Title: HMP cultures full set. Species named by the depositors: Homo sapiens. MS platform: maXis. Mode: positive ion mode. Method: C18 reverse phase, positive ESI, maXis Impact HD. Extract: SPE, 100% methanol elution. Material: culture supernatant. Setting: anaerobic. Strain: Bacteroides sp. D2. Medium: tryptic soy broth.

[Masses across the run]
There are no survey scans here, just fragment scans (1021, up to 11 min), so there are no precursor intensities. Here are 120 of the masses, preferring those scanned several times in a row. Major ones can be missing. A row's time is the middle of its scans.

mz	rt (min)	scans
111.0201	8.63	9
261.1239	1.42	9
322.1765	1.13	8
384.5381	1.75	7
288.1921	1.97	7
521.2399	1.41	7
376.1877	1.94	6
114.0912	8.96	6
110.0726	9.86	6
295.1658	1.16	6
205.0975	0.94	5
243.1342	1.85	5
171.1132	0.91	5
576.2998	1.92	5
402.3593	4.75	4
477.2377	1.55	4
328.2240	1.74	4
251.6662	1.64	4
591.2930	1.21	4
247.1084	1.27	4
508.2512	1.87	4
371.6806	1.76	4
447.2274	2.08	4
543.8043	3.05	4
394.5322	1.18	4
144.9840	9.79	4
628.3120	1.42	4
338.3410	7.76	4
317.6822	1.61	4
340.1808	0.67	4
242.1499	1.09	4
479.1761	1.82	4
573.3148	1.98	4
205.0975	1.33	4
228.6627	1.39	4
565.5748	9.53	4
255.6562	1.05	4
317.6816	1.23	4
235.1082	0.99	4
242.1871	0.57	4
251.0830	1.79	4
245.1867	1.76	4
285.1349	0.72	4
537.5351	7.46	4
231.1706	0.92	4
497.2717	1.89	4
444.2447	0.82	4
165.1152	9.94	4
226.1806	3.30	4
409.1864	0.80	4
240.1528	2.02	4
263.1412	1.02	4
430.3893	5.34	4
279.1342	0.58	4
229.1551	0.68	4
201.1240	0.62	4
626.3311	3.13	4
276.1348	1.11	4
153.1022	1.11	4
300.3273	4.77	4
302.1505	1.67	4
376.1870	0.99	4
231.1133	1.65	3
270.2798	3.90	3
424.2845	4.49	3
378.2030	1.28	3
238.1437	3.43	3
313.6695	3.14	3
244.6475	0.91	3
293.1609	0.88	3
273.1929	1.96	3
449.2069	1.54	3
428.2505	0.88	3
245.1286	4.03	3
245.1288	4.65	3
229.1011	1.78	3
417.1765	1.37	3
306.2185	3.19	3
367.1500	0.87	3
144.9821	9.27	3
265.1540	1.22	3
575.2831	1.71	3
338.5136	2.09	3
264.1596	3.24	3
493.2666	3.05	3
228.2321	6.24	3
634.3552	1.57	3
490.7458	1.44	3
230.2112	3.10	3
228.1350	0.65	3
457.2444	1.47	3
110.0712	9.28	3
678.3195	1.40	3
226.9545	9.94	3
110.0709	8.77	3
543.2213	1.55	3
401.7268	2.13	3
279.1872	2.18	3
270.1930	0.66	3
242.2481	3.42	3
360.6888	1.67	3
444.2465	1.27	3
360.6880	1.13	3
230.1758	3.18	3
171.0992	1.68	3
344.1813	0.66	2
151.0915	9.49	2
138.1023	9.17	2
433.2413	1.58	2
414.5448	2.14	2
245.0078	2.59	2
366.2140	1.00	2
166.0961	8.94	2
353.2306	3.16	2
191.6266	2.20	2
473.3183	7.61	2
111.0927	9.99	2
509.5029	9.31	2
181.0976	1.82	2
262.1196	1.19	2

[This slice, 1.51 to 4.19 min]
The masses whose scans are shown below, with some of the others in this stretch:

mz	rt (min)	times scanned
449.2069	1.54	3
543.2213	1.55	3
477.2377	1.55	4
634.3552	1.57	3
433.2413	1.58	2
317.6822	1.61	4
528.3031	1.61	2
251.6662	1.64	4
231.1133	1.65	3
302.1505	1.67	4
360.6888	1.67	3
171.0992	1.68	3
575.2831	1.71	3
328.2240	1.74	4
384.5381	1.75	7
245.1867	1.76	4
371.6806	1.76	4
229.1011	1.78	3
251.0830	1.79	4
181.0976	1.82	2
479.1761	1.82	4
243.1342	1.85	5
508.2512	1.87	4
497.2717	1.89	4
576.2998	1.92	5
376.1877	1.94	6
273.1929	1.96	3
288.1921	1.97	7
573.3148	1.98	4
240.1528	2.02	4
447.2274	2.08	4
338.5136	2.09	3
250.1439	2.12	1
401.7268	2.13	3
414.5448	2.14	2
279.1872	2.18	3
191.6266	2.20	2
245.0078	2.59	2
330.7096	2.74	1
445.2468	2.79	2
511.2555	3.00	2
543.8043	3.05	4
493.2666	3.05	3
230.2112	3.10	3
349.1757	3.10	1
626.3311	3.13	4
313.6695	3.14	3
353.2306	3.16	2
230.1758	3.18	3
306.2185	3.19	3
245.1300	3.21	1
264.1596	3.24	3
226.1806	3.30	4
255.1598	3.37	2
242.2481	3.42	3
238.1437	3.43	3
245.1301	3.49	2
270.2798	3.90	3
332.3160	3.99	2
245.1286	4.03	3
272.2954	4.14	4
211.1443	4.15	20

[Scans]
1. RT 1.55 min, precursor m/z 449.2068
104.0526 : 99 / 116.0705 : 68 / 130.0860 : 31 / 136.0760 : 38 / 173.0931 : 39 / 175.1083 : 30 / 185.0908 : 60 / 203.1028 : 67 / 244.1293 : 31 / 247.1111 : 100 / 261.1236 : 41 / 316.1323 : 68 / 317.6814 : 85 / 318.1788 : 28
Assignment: Ion C18H33N4O7S+, likely [M+H]+ of C18H32N4O7S; structure open.
Peak assignments: 318.1788 C17H24N3O3+; 316.1323 C13H22N3O4S+; 247.1111 C10H19N2O3S+; 244.1293 C10H18N3O4+; 203.1028 C8H15N2O4+; 185.0908 C8H13N2O3+; 175.1083 C7H15N2O3+; 173.0931 C10H11N3+•; 136.0760 C8H10NO+; 130.0860 C6H12NO2+; 116.0705 C5H10NO2+; 104.0526 C4H10NS+
Candidates for C18H32N4O7S [M+H]+, with the chance of each: CSCCC(NC(=O)C(NC(=O)C(N)C(C)O)C(C)O)C(=O)N1CCCC1C(=O)O: 47%; something else: 53%

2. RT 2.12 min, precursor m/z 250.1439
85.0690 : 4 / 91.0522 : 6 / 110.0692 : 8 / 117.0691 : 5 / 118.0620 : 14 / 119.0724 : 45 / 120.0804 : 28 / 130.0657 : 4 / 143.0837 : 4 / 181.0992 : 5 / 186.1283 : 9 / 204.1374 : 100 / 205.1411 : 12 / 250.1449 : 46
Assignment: Ion formula C14H20NO3+; adduct and structure open. Class: Carboxylic acids and derivatives.
Peak assignments: 250.1449 C14H20NO3+ precursor; 204.1374 C13H18NO+; 186.1283 C13H16N+; 130.0657 C9H8N+; 120.0804 C8H10N+; 119.0724 C8H9N+•; 117.0691 C9H9+

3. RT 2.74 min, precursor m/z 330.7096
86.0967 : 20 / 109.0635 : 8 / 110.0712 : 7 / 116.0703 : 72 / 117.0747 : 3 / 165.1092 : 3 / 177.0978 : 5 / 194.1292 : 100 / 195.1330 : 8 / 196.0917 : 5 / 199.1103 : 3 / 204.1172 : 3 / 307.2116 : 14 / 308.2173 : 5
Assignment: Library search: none. No confident formula. Low-mass fragments fit 116.0703 C5H10NO2+, 86.0967 C5H12N+.

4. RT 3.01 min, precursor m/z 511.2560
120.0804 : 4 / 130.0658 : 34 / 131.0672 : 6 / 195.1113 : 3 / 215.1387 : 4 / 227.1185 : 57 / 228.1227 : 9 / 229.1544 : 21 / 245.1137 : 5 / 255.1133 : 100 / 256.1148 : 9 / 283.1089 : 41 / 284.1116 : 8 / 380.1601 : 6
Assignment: Ion C27H35N4O6+, likely [M+H]+ of C27H34N4O6; structure open.
Peak assignments: 380.1601 C21H22N3O4+; 283.1089 C16H15N2O3+; 255.1133 C15H15N2O2+; 245.1137 C10H17N2O5+; 229.1544 C11H21N2O3+; 227.1185 C14H15N2O+; 130.0658 C9H8N+

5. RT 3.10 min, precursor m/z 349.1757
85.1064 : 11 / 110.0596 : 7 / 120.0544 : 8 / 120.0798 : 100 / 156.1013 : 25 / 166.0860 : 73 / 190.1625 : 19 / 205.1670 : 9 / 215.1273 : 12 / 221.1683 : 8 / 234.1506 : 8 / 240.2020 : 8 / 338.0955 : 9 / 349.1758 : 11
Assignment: Ion C18H25N2O5+, likely [M+H]+ of C18H24N2O5; structure open. Class: Carboxylic acids and derivatives.
Peak assignments: 349.1758 C18H25N2O5+ precursor; 215.1273 C11H19O4+; 166.0860 C9H12NO2+; 156.1013 C8H14NO2+; 120.0798 C8H10N+; 110.0596 C6H8NO+

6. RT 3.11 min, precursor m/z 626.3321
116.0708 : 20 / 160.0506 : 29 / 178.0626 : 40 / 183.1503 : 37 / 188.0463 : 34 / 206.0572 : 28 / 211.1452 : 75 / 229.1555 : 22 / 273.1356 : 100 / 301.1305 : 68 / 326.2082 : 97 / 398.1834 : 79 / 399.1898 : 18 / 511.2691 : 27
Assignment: Ion C31H44N7O7+, likely [M+H]+ of C31H43N7O7; structure open. Class: Carboxylic acids and derivatives.
Peak assignments: 399.1898 C22H27N2O5+; 398.1834 C20H24N5O4+; 229.1555 C11H21N2O3+; 178.0626 C10H10O3+•; 160.0506 C8H6N3O+; 116.0708 C5H10NO2+

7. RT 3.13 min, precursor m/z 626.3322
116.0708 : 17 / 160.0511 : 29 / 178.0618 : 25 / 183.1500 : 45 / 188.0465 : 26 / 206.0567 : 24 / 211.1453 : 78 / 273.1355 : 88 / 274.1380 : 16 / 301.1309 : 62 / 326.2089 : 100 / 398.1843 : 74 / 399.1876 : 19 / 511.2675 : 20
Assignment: Ion C31H44N7O7+, likely [M+H]+ of C31H43N7O7; structure open. Class: Carboxylic acids and derivatives.
Peak assignments: 188.0465 C11H8O3+•; 183.1500 C10H19N2O+; 116.0708 C5H10NO2+

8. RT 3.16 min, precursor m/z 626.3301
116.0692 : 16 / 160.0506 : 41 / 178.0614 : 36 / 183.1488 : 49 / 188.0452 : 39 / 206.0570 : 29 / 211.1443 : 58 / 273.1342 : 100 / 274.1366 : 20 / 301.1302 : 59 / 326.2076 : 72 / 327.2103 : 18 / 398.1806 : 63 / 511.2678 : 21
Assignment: Ion C31H44N7O7+, likely [M+H]+ of C31H43N7O7; structure open. Class: Carboxylic acids and derivatives.
Peak assignments: 398.1806 C20H24N5O4+; 211.1443 C11H19N2O2+; 188.0452 C9H6N3O2+; 183.1488 C10H19N2O+; 178.0614 C8H8N3O2+; 160.0506 C8H6N3O+

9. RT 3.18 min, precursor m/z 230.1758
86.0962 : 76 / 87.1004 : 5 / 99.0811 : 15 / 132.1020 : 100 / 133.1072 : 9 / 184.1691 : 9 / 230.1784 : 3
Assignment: Ion C12H24NO3+, likely [M+H]+ of C12H23NO3; structure open. Class: Carboxylic acids and derivatives.
Peak assignments: 184.1691 C11H22NO+; 132.1020 C6H14NO2+; 99.0811 C6H11O+; 86.0962 C5H12N+

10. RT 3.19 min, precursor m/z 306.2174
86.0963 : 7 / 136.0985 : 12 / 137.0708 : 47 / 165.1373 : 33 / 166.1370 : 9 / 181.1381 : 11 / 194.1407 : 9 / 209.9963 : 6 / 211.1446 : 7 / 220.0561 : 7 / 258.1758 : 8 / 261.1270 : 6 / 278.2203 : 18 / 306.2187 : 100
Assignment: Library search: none. Candidate ion formulas, none certain: C17H28N3O2+, score 0.35. Neutral losses: CO to 278.2203. Low-mass fragments fit 86.0963 C5H12N+.

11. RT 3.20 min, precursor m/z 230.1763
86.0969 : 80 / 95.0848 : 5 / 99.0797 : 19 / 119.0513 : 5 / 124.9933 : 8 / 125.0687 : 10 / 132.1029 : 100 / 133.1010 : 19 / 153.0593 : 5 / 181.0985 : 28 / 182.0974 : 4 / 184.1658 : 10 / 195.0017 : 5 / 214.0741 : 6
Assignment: Ion formula C12H24NO3+; adduct and structure open. This scan alone may not settle the call.

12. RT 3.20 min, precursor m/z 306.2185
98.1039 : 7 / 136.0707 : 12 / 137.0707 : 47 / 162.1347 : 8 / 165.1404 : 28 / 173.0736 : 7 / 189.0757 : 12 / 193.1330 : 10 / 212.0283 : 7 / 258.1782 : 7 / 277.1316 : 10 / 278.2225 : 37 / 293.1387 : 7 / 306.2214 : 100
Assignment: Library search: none. No confident formula. Neutral losses: CO to 278.2225.

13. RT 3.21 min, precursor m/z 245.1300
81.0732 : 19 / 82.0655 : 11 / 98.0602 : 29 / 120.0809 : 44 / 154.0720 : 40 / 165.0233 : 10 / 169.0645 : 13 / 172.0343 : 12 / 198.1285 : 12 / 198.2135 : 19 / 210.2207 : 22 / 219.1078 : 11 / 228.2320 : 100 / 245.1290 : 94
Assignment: Ion formula C14H17N2O2+; adduct and structure open. This scan alone may not settle the call.

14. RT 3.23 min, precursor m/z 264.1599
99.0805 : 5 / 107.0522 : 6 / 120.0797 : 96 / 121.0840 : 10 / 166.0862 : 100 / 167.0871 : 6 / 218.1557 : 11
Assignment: Ion C15H22NO3+, likely [M+H]+ of C15H21NO3; structure open. Class: Carboxylic acids and derivatives. This scan alone may not settle the call.
Peak assignments: 166.0862 C9H12NO2+; 120.0797 C8H10N+; 99.0805 C6H11O+
Candidates for C15H21NO3 [M+H]+, with the chance of each: Phe-C6:0, CCCCCC(=O)NC(Cc1ccccc1)C(=O)O: 19%; 2-(4-methylpentanoylamino)-3-phenylpropanoic acid, CC(C)CCC(=O)NC(Cc1ccccc1)C(=O)O: 12%; something else: 69%

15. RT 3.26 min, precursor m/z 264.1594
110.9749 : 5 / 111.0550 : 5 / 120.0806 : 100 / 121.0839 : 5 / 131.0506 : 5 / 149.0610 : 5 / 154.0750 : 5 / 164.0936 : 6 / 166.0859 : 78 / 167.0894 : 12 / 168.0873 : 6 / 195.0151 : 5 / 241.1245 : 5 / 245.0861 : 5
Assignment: Ion C15H22NO3+, likely [M+H]+ of C15H21NO3; structure open. Class: Carboxylic acids and derivatives. This scan alone may not settle the call.
Peak assignments: 166.0859 C9H12NO2+; 120.0806 C8H10N+
Candidates for C15H21NO3 [M+H]+, with the chance of each: Phe-C6:0, CCCCCC(=O)NC(Cc1ccccc1)C(=O)O: 25%; 2-(4-methylpentanoylamino)-3-phenylpropanoic acid, CC(C)CCC(=O)NC(Cc1ccccc1)C(=O)O: 6%; something else: 69%

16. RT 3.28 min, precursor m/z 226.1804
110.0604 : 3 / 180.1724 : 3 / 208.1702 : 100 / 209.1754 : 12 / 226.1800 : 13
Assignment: Ion C13H24NO2+, likely [M+H]+ of C13H23NO2; structure open.
Peak assignments: 226.1800 C13H24NO2+ precursor; 208.1702 C13H22NO+

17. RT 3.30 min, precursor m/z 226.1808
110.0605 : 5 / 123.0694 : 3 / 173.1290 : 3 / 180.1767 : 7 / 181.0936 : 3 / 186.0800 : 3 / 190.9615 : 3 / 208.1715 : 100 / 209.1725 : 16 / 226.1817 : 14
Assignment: Ion formula C13H24NO2+; adduct and structure open. This scan alone may not settle the call.

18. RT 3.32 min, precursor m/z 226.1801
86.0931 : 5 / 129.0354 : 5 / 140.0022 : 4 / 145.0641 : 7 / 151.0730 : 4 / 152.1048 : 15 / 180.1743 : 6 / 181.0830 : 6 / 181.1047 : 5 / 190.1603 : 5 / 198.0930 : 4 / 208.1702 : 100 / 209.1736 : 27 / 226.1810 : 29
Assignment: Ion C13H24NO2+, likely [M+H]+ of C13H23NO2; structure open.
Peak assignments: 226.1810 C13H24NO2+ precursor; 208.1702 C13H22NO+; 180.1743 C12H22N+

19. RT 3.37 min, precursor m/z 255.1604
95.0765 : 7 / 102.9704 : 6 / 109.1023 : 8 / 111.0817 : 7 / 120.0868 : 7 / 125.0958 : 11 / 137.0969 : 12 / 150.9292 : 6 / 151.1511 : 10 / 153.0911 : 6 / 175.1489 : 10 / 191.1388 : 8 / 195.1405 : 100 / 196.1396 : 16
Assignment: Ion formula C14H23O4+; adduct and structure open. This scan alone may not settle the call. Much of the strong signal is not assigned to this ion.

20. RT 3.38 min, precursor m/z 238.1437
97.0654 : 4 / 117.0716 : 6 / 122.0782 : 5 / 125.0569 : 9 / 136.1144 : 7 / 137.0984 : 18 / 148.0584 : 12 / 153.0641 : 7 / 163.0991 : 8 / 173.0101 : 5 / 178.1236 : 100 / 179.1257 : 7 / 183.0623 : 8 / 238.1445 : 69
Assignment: Ion formula C13H20NO3+; adduct and structure open. This scan alone may not settle the call.

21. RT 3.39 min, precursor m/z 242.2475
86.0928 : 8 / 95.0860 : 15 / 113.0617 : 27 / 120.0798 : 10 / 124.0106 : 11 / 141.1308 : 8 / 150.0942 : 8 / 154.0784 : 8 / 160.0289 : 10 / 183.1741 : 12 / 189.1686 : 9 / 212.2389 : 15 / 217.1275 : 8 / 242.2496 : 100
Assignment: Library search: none. No confident formula. Neutral losses: C3H9N to 183.1741.

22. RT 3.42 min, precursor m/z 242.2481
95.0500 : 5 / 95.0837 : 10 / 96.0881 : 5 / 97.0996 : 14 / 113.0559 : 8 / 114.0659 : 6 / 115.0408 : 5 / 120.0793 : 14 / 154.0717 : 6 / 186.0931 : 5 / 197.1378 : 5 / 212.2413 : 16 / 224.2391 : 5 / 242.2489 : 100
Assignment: Ion formula probably C15H32NO+.

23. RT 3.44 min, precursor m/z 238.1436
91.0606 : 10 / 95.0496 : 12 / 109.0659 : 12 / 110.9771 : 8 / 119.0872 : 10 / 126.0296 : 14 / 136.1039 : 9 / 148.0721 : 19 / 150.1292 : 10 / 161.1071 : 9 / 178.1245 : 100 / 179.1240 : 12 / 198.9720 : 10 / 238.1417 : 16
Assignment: Ion formula probably C13H20NO3+. Much of the strong signal is not assigned to this ion.

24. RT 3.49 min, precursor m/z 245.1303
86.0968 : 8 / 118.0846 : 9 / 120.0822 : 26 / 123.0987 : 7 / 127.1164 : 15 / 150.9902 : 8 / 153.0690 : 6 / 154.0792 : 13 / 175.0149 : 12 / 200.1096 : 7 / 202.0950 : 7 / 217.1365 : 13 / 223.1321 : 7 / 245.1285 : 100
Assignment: Ion formula probably C14H17N2O2+. This scan alone may not settle the call.

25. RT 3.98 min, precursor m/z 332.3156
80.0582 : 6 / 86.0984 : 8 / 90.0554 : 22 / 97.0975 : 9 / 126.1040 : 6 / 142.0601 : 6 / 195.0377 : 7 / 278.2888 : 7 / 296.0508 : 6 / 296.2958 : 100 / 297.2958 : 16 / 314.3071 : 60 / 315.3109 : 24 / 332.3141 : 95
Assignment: Ion C19H42NO3+, likely [M+H]+ of C19H41NO3; structure open.
Peak assignments: 332.3141 C19H42NO3+ precursor; 296.2958 C19H38NO+; 90.0554 C3H8NO2+

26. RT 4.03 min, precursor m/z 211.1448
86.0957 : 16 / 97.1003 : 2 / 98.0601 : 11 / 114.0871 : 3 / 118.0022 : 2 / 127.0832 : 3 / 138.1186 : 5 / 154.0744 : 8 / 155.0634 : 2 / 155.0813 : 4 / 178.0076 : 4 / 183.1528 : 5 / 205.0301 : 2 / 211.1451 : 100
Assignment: Ion C11H19N2O2+, likely [M+H]+ of C11H18N2O2; structure open. Class: Carboxylic acids and derivatives.
Peak assignments: 211.1451 C11H19N2O2+ precursor; 155.0813 C7H11N2O2+; 154.0744 C7H10N2O2+•; 98.0601 C5H8NO+; 97.1003 C7H13+; 86.0957 C5H12N+
Candidates for C11H18N2O2 [M+H]+, with the chance of each: Cyclo(proline-leucine), CC(C)CC1NC(=O)C2CCCN2C1=O: 34%; CCCCC1NC(=O)C2CCCN2C1=O: 5%; something else: 61%

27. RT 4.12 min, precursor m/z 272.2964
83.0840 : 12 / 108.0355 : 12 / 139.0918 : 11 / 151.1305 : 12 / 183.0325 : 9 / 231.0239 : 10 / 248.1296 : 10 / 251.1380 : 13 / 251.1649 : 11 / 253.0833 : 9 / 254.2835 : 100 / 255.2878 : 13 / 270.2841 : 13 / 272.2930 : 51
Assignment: Ion formula probably C17H38NO+.

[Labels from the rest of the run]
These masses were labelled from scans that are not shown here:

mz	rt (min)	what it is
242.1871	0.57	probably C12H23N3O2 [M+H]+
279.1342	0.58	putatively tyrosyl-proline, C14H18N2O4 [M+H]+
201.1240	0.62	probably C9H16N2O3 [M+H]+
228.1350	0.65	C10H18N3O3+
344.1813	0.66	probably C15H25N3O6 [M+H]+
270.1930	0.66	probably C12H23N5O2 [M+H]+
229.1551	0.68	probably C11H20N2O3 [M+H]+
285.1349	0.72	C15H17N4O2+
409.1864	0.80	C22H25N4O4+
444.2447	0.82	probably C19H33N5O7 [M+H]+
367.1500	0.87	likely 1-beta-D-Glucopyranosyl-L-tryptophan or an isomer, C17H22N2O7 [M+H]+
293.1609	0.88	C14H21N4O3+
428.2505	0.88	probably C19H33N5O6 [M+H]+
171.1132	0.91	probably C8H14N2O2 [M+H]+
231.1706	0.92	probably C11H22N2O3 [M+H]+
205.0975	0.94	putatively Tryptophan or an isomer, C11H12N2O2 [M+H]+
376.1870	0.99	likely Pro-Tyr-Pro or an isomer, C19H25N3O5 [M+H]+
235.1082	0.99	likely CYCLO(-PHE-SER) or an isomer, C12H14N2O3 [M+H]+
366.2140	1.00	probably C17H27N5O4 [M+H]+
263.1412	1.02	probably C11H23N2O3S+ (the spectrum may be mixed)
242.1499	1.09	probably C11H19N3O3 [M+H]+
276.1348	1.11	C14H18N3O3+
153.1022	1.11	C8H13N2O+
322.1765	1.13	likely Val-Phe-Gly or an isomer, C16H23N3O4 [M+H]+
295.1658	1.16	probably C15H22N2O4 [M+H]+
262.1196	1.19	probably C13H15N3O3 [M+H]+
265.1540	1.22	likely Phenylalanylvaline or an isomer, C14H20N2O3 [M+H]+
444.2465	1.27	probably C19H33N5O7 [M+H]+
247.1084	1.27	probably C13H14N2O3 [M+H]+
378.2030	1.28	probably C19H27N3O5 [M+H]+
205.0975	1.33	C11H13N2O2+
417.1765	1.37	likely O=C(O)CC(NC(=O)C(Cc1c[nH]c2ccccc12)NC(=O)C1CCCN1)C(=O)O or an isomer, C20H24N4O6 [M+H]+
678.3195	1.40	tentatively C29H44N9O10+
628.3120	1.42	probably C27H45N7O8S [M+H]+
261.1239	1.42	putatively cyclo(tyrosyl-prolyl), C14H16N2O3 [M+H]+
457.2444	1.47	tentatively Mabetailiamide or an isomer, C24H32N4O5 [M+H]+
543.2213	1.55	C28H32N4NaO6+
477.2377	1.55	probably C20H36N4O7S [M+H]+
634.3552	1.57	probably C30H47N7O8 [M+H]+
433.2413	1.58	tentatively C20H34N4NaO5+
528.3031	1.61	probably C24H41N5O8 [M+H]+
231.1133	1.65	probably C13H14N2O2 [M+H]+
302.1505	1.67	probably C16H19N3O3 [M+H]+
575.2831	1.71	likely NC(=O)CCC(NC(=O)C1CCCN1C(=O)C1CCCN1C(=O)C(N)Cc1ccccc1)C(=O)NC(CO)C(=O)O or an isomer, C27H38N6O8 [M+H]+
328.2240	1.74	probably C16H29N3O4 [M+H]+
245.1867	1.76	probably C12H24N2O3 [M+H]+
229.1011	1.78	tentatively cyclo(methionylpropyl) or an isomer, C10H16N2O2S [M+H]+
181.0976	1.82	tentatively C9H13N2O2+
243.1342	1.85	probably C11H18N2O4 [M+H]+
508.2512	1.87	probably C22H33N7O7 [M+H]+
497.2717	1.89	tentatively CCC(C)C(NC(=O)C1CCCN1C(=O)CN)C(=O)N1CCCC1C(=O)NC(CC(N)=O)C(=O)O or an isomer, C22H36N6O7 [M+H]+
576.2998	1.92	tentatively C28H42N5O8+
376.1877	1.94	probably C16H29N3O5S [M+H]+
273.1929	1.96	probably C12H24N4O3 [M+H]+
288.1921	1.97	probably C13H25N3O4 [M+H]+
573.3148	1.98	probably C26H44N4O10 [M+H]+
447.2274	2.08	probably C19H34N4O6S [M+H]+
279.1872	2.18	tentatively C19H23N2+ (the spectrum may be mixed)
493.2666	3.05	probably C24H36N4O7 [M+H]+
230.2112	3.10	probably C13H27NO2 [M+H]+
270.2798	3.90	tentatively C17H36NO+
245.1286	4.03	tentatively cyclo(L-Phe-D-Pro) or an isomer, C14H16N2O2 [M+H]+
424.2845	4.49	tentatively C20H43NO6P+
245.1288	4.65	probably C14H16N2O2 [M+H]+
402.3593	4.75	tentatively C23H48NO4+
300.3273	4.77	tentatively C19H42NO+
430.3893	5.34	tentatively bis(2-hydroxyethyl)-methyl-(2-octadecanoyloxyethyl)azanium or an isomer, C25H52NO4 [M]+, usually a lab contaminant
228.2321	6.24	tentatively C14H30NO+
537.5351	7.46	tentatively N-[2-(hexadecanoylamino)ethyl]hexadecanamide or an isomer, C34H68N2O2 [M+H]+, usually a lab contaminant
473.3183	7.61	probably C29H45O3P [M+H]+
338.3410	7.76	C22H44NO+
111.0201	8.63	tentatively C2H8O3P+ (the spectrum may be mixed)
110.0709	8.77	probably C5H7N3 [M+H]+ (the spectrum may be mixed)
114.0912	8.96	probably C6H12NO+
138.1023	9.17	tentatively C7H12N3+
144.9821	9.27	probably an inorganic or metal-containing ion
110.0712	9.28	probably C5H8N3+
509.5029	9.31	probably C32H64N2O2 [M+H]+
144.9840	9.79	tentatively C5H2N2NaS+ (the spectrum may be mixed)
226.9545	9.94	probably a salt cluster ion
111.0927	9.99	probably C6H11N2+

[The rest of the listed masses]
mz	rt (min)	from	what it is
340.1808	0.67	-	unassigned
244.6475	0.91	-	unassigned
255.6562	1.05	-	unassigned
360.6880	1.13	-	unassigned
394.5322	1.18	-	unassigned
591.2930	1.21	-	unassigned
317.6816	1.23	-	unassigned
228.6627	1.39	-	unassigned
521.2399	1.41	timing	probably [2M+H]+ of the molecule that gives 261.1239 (putatively cyclo(tyrosyl-prolyl))
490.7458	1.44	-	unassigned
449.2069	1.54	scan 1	probably C18H32N4O7S [M+H]+
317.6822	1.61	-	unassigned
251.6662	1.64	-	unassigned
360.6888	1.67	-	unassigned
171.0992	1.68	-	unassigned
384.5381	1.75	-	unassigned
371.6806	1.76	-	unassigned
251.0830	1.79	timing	probably [M+Na]+ of the molecule that gives 229.1011 (tentatively cyclo(methionylpropyl) or an isomer)
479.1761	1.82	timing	probably [2M+Na]+ of the molecule that gives 229.1011 (tentatively cyclo(methionylpropyl) or an isomer)
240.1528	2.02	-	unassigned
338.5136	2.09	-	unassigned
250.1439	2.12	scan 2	C14H20NO3+
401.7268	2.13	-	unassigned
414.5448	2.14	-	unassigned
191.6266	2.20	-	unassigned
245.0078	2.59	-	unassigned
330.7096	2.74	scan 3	unassigned
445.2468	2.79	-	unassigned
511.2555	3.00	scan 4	probably C27H34N4O6 [M+H]+
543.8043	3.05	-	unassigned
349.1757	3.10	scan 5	probably C18H24N2O5 [M+H]+
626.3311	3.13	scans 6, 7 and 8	probably C31H43N7O7 [M+H]+
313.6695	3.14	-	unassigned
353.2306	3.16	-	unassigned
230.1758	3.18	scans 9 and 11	probably C12H23NO3 [M+H]+
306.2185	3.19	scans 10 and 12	unassigned
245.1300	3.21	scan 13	probably C14H17N2O2+
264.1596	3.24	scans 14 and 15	probably C15H21NO3 [M+H]+
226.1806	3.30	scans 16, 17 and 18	probably C13H23NO2 [M+H]+
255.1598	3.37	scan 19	probably C14H23O4+ (the spectrum may be mixed)
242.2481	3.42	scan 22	tentatively C15H32NO+
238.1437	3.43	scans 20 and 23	probably C13H20NO3+
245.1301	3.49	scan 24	tentatively C14H17N2O2+
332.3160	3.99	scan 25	probably C19H41NO3 [M+H]+
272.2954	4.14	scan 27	tentatively C17H38NO+
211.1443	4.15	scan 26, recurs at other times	probably C11H18N2O2 [M+H]+ (perhaps background, or a peak's tail)
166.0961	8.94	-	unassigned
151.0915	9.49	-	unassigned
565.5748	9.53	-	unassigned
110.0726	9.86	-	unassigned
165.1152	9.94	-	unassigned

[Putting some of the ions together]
- At 1.42 min, 2 masses probably come from one molecule, putatively cyclo(tyrosyl-prolyl) (C14H16N2O3): 261.1239 [M+H]+ and 521.2399 [2M+H]+.
- At 1.78 min, 3 masses probably come from one molecule, tentatively cyclo(methionylpropyl) or an isomer (C10H16N2O2S): 229.1011 [M+H]+, 251.0830 [M+Na]+ and 479.1761 [2M+Na]+.